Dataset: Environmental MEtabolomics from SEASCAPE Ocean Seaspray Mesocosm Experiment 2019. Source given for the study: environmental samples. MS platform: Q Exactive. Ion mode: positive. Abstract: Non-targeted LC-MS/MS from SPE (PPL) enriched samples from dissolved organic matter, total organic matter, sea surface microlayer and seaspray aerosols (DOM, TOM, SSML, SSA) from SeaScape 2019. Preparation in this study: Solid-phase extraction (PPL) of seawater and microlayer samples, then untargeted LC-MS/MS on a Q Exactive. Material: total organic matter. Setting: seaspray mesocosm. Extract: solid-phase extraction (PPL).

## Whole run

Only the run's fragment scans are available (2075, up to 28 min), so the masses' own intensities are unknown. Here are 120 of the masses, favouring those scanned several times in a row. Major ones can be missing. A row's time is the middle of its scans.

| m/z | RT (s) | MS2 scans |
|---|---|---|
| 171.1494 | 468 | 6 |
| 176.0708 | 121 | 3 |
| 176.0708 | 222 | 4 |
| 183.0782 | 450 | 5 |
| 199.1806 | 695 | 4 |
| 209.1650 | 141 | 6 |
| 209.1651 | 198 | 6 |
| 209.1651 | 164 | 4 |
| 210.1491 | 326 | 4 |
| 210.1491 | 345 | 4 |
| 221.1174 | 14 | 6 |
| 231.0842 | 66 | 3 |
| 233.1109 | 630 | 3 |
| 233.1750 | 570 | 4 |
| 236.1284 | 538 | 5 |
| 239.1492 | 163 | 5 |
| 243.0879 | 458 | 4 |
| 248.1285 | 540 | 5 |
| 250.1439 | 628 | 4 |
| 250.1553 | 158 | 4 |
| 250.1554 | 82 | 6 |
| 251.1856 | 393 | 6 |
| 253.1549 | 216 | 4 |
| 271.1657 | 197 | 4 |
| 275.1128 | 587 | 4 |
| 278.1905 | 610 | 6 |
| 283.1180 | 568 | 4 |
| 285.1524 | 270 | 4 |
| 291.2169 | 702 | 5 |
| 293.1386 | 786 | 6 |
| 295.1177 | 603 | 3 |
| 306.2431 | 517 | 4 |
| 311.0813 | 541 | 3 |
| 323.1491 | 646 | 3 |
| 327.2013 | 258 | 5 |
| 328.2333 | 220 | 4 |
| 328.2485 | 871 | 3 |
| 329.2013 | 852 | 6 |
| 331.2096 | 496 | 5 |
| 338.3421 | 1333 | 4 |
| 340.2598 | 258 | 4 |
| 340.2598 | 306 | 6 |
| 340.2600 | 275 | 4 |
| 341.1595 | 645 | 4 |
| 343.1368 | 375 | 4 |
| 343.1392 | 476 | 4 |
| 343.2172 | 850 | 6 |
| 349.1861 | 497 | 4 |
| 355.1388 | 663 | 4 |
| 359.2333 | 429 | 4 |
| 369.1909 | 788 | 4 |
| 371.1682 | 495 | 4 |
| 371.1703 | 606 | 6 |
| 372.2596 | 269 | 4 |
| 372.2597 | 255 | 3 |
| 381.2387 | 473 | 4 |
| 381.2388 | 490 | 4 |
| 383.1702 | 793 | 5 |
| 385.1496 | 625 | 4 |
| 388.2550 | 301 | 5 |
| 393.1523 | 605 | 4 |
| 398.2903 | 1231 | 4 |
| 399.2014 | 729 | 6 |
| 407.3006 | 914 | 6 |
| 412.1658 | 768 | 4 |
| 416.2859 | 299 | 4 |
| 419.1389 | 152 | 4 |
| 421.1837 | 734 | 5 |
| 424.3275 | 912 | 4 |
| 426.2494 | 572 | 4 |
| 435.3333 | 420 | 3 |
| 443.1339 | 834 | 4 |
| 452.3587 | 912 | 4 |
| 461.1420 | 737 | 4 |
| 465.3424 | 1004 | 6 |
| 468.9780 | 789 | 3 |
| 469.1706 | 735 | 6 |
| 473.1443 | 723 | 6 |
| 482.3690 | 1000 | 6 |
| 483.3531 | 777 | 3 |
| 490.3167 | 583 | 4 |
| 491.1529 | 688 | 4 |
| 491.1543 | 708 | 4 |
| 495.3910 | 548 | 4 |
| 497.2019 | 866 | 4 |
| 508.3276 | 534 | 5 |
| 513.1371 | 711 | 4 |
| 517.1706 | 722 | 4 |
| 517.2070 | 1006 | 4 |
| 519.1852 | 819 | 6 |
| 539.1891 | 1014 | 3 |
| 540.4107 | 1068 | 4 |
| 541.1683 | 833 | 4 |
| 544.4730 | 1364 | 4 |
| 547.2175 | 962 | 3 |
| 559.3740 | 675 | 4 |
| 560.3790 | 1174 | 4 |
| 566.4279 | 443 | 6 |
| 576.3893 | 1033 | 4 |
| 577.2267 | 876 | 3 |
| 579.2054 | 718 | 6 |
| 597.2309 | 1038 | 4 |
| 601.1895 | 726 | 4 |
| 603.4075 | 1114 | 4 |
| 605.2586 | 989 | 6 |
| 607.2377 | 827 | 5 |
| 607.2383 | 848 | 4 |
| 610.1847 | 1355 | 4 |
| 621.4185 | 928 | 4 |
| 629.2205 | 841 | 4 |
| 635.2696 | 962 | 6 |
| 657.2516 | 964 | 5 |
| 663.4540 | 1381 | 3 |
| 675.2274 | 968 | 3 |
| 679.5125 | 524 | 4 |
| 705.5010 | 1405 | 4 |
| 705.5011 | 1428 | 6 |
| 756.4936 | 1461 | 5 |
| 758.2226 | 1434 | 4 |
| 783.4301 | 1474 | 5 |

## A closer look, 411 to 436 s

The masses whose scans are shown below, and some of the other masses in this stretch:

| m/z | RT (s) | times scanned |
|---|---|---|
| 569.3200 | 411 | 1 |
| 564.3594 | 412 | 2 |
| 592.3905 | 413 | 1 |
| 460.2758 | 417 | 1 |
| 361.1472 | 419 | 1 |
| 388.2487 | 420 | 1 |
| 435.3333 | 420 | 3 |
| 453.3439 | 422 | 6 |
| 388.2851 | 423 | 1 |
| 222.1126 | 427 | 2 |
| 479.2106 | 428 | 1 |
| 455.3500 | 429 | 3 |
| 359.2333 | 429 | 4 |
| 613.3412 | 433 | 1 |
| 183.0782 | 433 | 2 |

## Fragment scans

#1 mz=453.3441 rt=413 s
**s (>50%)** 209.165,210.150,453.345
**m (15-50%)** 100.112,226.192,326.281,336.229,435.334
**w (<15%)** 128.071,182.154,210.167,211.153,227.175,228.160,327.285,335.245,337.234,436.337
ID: Composition C24H45N4O4+; not identified further. (p = 1.00). Class: Lactams.
Fragment ions:
100.112 C6H14N+
128.071 C6H10NO2+
182.154 C11H20NO+
209.165 C12H21N2O+
210.150 C12H20NO2+
226.192 C12H24N3O+
227.175 C12H23N2O2+
228.160 C12H22NO3+
326.281 C18H36N3O2+
335.245 C18H31N4O2+
336.229 C18H30N3O3+
435.334 C24H43N4O3+
453.345 C24H45N4O4+ (precursor)

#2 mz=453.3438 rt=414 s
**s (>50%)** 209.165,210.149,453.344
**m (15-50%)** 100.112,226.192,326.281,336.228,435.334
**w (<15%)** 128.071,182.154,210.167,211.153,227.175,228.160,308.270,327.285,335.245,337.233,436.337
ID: Composition C24H45N4O4+; not identified further. (p = 1.00).
Fragment ions:
100.112 C6H14N+
128.071 C6H10NO2+
182.154 C11H20NO+
209.165 C12H21N2O+
210.149 C12H20NO2+
226.192 C12H24N3O+
227.175 C12H23N2O2+
228.160 C12H22NO3+
308.270 C18H34N3O+
326.281 C18H36N3O2+
335.245 C18H31N4O2+
336.228 C18H30N3O3+
435.334 C24H43N4O3+
453.344 C24H45N4O4+ (precursor)

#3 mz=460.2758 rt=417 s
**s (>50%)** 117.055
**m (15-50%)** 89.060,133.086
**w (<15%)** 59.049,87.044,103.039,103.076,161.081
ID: Likely COC(=O)COCCOCCOCCOCCOCCOCCOCCOCCO (C19H38O11, [M+NH4]+). (p = 0.73). Class: Carboxylic acids and derivatives.
Fragment ions:
59.049 C3H7O+
87.044 C4H7O2+
89.060 C4H9O2+ (piece *CCOCCO)
103.039 C4H7O3+
103.076 C5H11O2+
117.055 C5H9O3+
133.086 C6H13O3+ (piece *CCOCCOCCO)
161.081 C7H13O4+
Possible structures for C19H38O11 [M+NH4]+ (probability):
COC(=O)COCCOCCOCCOCCOCCOCCOCCOCCO: 73%
O=C(O)CCOCCOCCOCCOCCOCCOCCOCCOCCO: 5%
not listed: 22%

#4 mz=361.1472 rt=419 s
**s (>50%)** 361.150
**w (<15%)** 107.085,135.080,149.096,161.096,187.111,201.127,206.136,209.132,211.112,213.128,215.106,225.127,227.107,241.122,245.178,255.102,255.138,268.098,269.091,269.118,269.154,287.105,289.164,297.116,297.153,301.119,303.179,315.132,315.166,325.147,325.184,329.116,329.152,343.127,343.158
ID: By mass alone: 135.080 C9H11O+, 107.085 C8H11+.

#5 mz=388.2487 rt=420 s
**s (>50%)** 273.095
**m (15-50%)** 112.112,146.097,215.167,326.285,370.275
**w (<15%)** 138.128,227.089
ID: By mass alone: 146.097 C10H12N+, 138.128 C9H16N+, 112.112 C7H14N+.

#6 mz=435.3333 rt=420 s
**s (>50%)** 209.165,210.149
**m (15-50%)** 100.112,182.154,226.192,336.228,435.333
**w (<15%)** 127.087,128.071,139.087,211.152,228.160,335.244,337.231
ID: Best ion formula, uncertain: C24H43N4O3+. (p = 0.80).
Fragment ions:
100.112 C6H14N+
127.087 C6H11N2O+
128.071 C6H10NO2+
139.087 C7H11N2O+
182.154 C11H20NO+
209.165 C12H21N2O+
210.149 C12H20NO2+
226.192 C12H24N3O+
228.160 C12H22NO3+
335.244 C18H31N4O2+
336.228 C18H30N3O3+
435.333 C24H43N4O3+ (precursor)

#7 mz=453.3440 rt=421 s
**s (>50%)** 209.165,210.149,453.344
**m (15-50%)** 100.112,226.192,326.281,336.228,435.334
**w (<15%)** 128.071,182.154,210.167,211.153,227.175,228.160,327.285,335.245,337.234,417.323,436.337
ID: Composition C24H45N4O4+; not identified further. (p = 1.00).
Fragment ions:
100.112 C6H14N+
128.071 C6H10NO2+
182.154 C11H20NO+
209.165 C12H21N2O+
210.149 C12H20NO2+
226.192 C12H24N3O+
227.175 C12H23N2O2+
228.160 C12H22NO3+
326.281 C18H36N3O2+
335.245 C18H31N4O2+
336.228 C18H30N3O3+
417.323 C24H41N4O2+
435.334 C24H43N4O3+
453.344 C24H45N4O4+ (precursor)

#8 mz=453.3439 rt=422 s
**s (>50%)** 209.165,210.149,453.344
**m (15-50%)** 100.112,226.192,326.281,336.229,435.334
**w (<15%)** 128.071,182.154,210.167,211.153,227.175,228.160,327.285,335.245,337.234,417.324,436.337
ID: Composition C24H45N4O4+; not identified further. (p = 1.00). Class: Lactams.
Fragment ions:
100.112 C6H14N+
128.071 C6H10NO2+
182.154 C11H20NO+
209.165 C12H21N2O+
210.149 C12H20NO2+
226.192 C12H24N3O+
227.175 C12H23N2O2+
228.160 C12H22NO3+
326.281 C18H36N3O2+
335.245 C18H31N4O2+
336.229 C18H30N3O3+
417.324 C24H41N4O2+
435.334 C24H43N4O3+
453.344 C24H45N4O4+ (precursor)

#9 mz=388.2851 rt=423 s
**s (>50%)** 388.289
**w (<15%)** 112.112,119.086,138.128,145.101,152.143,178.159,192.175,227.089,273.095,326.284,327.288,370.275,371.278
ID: Precursor loses H2O to 370.275. By mass alone: 152.143 C10H18N+, 145.101 C11H13+, 138.128 C9H16N+, 119.086 C9H11+, 112.112 C7H14N+.

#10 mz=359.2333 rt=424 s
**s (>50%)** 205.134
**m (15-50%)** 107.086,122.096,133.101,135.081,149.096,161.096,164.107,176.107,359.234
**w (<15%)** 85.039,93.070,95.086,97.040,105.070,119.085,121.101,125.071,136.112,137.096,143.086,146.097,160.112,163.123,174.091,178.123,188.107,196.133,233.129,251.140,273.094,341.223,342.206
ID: Composition C21H31N2O3+; not identified further. (p = 0.93).
Fragment ions:
85.039 C3H5N2O+
93.070 C7H9+
95.086 C7H11+
97.040 C4H5N2O+
105.070 C8H9+
107.086 C8H11+
119.085 C9H11+
121.101 C9H13+
122.096 C8H12N+
125.071 C6H9N2O+
133.101 C10H13+
135.081 C9H11O+
136.112 C9H14N+
137.096 C9H13O+
143.086 C11H11+
146.097 C10H12N+
149.096 C10H13O+
160.112 C11H14N+
161.096 C11H13O+
163.123 C10H15N2+
164.107 C10H14NO+
174.091 C11H12NO+
176.107 C11H14NO+
178.123 C11H16NO+
188.107 C12H14NO+
196.133 C11H18NO2+
205.134 C12H17N2O+
233.129 C13H17N2O2+
251.140 C13H19N2O3+
341.223 C21H29N2O2+
342.206 C21H28NO3+
359.234 C21H31N2O3+ (precursor)

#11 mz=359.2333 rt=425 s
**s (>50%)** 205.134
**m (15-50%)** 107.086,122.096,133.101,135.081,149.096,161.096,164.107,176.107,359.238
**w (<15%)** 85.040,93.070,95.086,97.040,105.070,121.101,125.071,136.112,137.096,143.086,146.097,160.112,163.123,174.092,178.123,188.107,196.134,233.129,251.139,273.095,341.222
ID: Composition C21H31N2O3+; not identified further. (p = 0.93).
Fragment ions:
85.040 C3H5N2O+
93.070 C7H9+
95.086 C7H11+
97.040 C4H5N2O+
105.070 C8H9+
107.086 C8H11+
121.101 C9H13+
122.096 C8H12N+
125.071 C6H9N2O+
133.101 C10H13+
135.081 C9H11O+
136.112 C9H14N+
137.096 C9H13O+
143.086 C11H11+
146.097 C10H12N+
149.096 C10H13O+
160.112 C11H14N+
161.096 C11H13O+
163.123 C10H15N2+
164.107 C10H14NO+
174.092 C11H12NO+
176.107 C11H14NO+
178.123 C11H16NO+
188.107 C12H14NO+
196.134 C11H18NO2+
205.134 C12H17N2O+
233.129 C13H17N2O2+
251.139 C13H19N2O3+
341.222 C21H29N2O2+

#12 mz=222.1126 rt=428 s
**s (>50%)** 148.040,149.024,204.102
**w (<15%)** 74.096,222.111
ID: C12H16NO3+; most likely C12H15NO3 as [M+H]+. No structure assigned. (p = 1.00). Class: Benzene and substituted derivatives.
Fragment ions:
74.096 C4H12N+
148.040 C8H6NO2+
149.024 C8H5O3+
204.102 C12H14NO2+
222.111 C12H16NO3+ (precursor)
Possible structures for C12H15NO3 [M+H]+ (probability):
2-(butylcarbamoyl)benzoic acid, CCCCNC(=O)c1ccccc1C(=O)O: 12%
2-(2-methylpropylcarbamoyl)benzoic acid, CC(C)CNC(=O)c1ccccc1C(=O)O: 9%
not listed: 79%

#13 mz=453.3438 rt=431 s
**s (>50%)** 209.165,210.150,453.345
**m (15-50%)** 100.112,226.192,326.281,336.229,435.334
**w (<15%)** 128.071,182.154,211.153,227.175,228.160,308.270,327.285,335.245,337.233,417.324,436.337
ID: Composition C24H45N4O4+; not identified further. (p = 1.00). Class: Lactams.
Fragment ions:
100.112 C6H14N+
128.071 C6H10NO2+
182.154 C11H20NO+
209.165 C12H21N2O+
210.150 C12H20NO2+
226.192 C12H24N3O+
227.175 C12H23N2O2+
228.160 C12H22NO3+
308.270 C18H34N3O+
326.281 C18H36N3O2+
335.245 C18H31N4O2+
336.229 C18H30N3O3+
417.324 C24H41N4O2+
435.334 C24H43N4O3+
453.345 C24H45N4O4+ (precursor)

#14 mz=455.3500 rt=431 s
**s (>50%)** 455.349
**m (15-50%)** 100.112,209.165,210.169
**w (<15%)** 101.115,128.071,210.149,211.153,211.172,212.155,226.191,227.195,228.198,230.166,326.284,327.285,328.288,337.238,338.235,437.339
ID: Precursor loses H2O to 437.339. By mass alone: 128.071 C6H10NO2+, 100.112 C6H14N+.

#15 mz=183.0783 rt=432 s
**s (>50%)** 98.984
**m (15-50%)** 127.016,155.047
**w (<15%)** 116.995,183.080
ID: C6H15O4P, seen as [M+H]+; assigned to Triethyl phosphate, CCOP(=O)(OCC)OCC. (p = 0.98). Class: Organic phosphoric acids and derivatives.
Fragment ions:
98.984 H4O4P+
127.016 C2H8O4P+
155.047 C4H12O4P+
183.080 C6H16O4P+ (precursor)
Possible structures for C6H15O4P [M+H]+ (probability):
Triethyl phosphate, CCOP(=O)(OCC)OCC: 98%
not listed: 2%

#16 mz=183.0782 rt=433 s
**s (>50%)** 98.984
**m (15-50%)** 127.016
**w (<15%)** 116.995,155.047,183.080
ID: C6H15O4P, seen as [M+H]+; assigned to Triethyl phosphate, CCOP(=O)(OCC)OCC. (p = 0.98).
Fragment ions:
98.984 H4O4P+
127.016 C2H8O4P+
155.047 C4H12O4P+
183.080 C6H16O4P+ (precursor)
Possible structures for C6H15O4P [M+H]+ (probability):
Triethyl phosphate, CCOP(=O)(OCC)OCC: 98%
not listed: 2%

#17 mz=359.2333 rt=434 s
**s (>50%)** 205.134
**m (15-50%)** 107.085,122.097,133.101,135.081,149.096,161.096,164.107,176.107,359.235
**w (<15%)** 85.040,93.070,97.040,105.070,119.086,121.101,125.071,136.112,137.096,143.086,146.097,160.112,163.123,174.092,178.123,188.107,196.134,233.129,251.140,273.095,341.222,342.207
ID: Composition C21H31N2O3+; not identified further. (p = 0.93).
Fragment ions:
85.040 C3H5N2O+
93.070 C7H9+
97.040 C4H5N2O+
105.070 C8H9+
107.085 C8H11+
119.086 C9H11+
121.101 C9H13+
122.097 C8H12N+
125.071 C6H9N2O+
133.101 C10H13+
135.081 C9H11O+
136.112 C9H14N+
137.096 C9H13O+
143.086 C11H11+
146.097 C10H12N+
149.096 C10H13O+
160.112 C11H14N+
161.096 C11H13O+
163.123 C10H15N2+
164.107 C10H14NO+
174.092 C11H12NO+
176.107 C11H14NO+
178.123 C11H16NO+
188.107 C12H14NO+
196.134 C11H18NO2+
205.134 C12H17N2O+
233.129 C13H17N2O2+
251.140 C13H19N2O3+
341.222 C21H29N2O2+
342.207 C21H28NO3+
359.235 C21H31N2O3+ (precursor)

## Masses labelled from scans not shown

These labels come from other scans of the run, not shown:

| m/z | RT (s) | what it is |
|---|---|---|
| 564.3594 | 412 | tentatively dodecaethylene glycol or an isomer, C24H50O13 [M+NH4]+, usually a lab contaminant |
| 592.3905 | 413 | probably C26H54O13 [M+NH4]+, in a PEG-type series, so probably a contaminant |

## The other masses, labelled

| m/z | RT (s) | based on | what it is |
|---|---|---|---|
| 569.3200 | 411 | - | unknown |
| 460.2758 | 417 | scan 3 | likely COC(=O)COCCOCCOCCOCCOCCOCCOCCOCCO, C19H38O11 [M+NH4]+, usually a lab contaminant |
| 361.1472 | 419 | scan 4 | unknown |
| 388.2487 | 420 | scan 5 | unknown |
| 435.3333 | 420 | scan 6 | tentatively C24H43N4O3+ |
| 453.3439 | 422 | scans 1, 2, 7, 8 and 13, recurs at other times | C24H45N4O4+ (perhaps background, or a peak's tail) |
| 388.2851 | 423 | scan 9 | unknown |
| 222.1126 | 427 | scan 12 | probably C12H15NO3 [M+H]+ |
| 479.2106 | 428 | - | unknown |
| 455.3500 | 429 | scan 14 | unknown |
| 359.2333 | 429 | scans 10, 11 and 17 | C21H31N2O3+ |
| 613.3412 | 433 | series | probably a PEG-type polymer or detergent, in a series 44.026 Da apart in neutral mass |
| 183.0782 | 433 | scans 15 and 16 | Triethyl phosphate, C6H15O4P [M+H]+, usually a lab contaminant |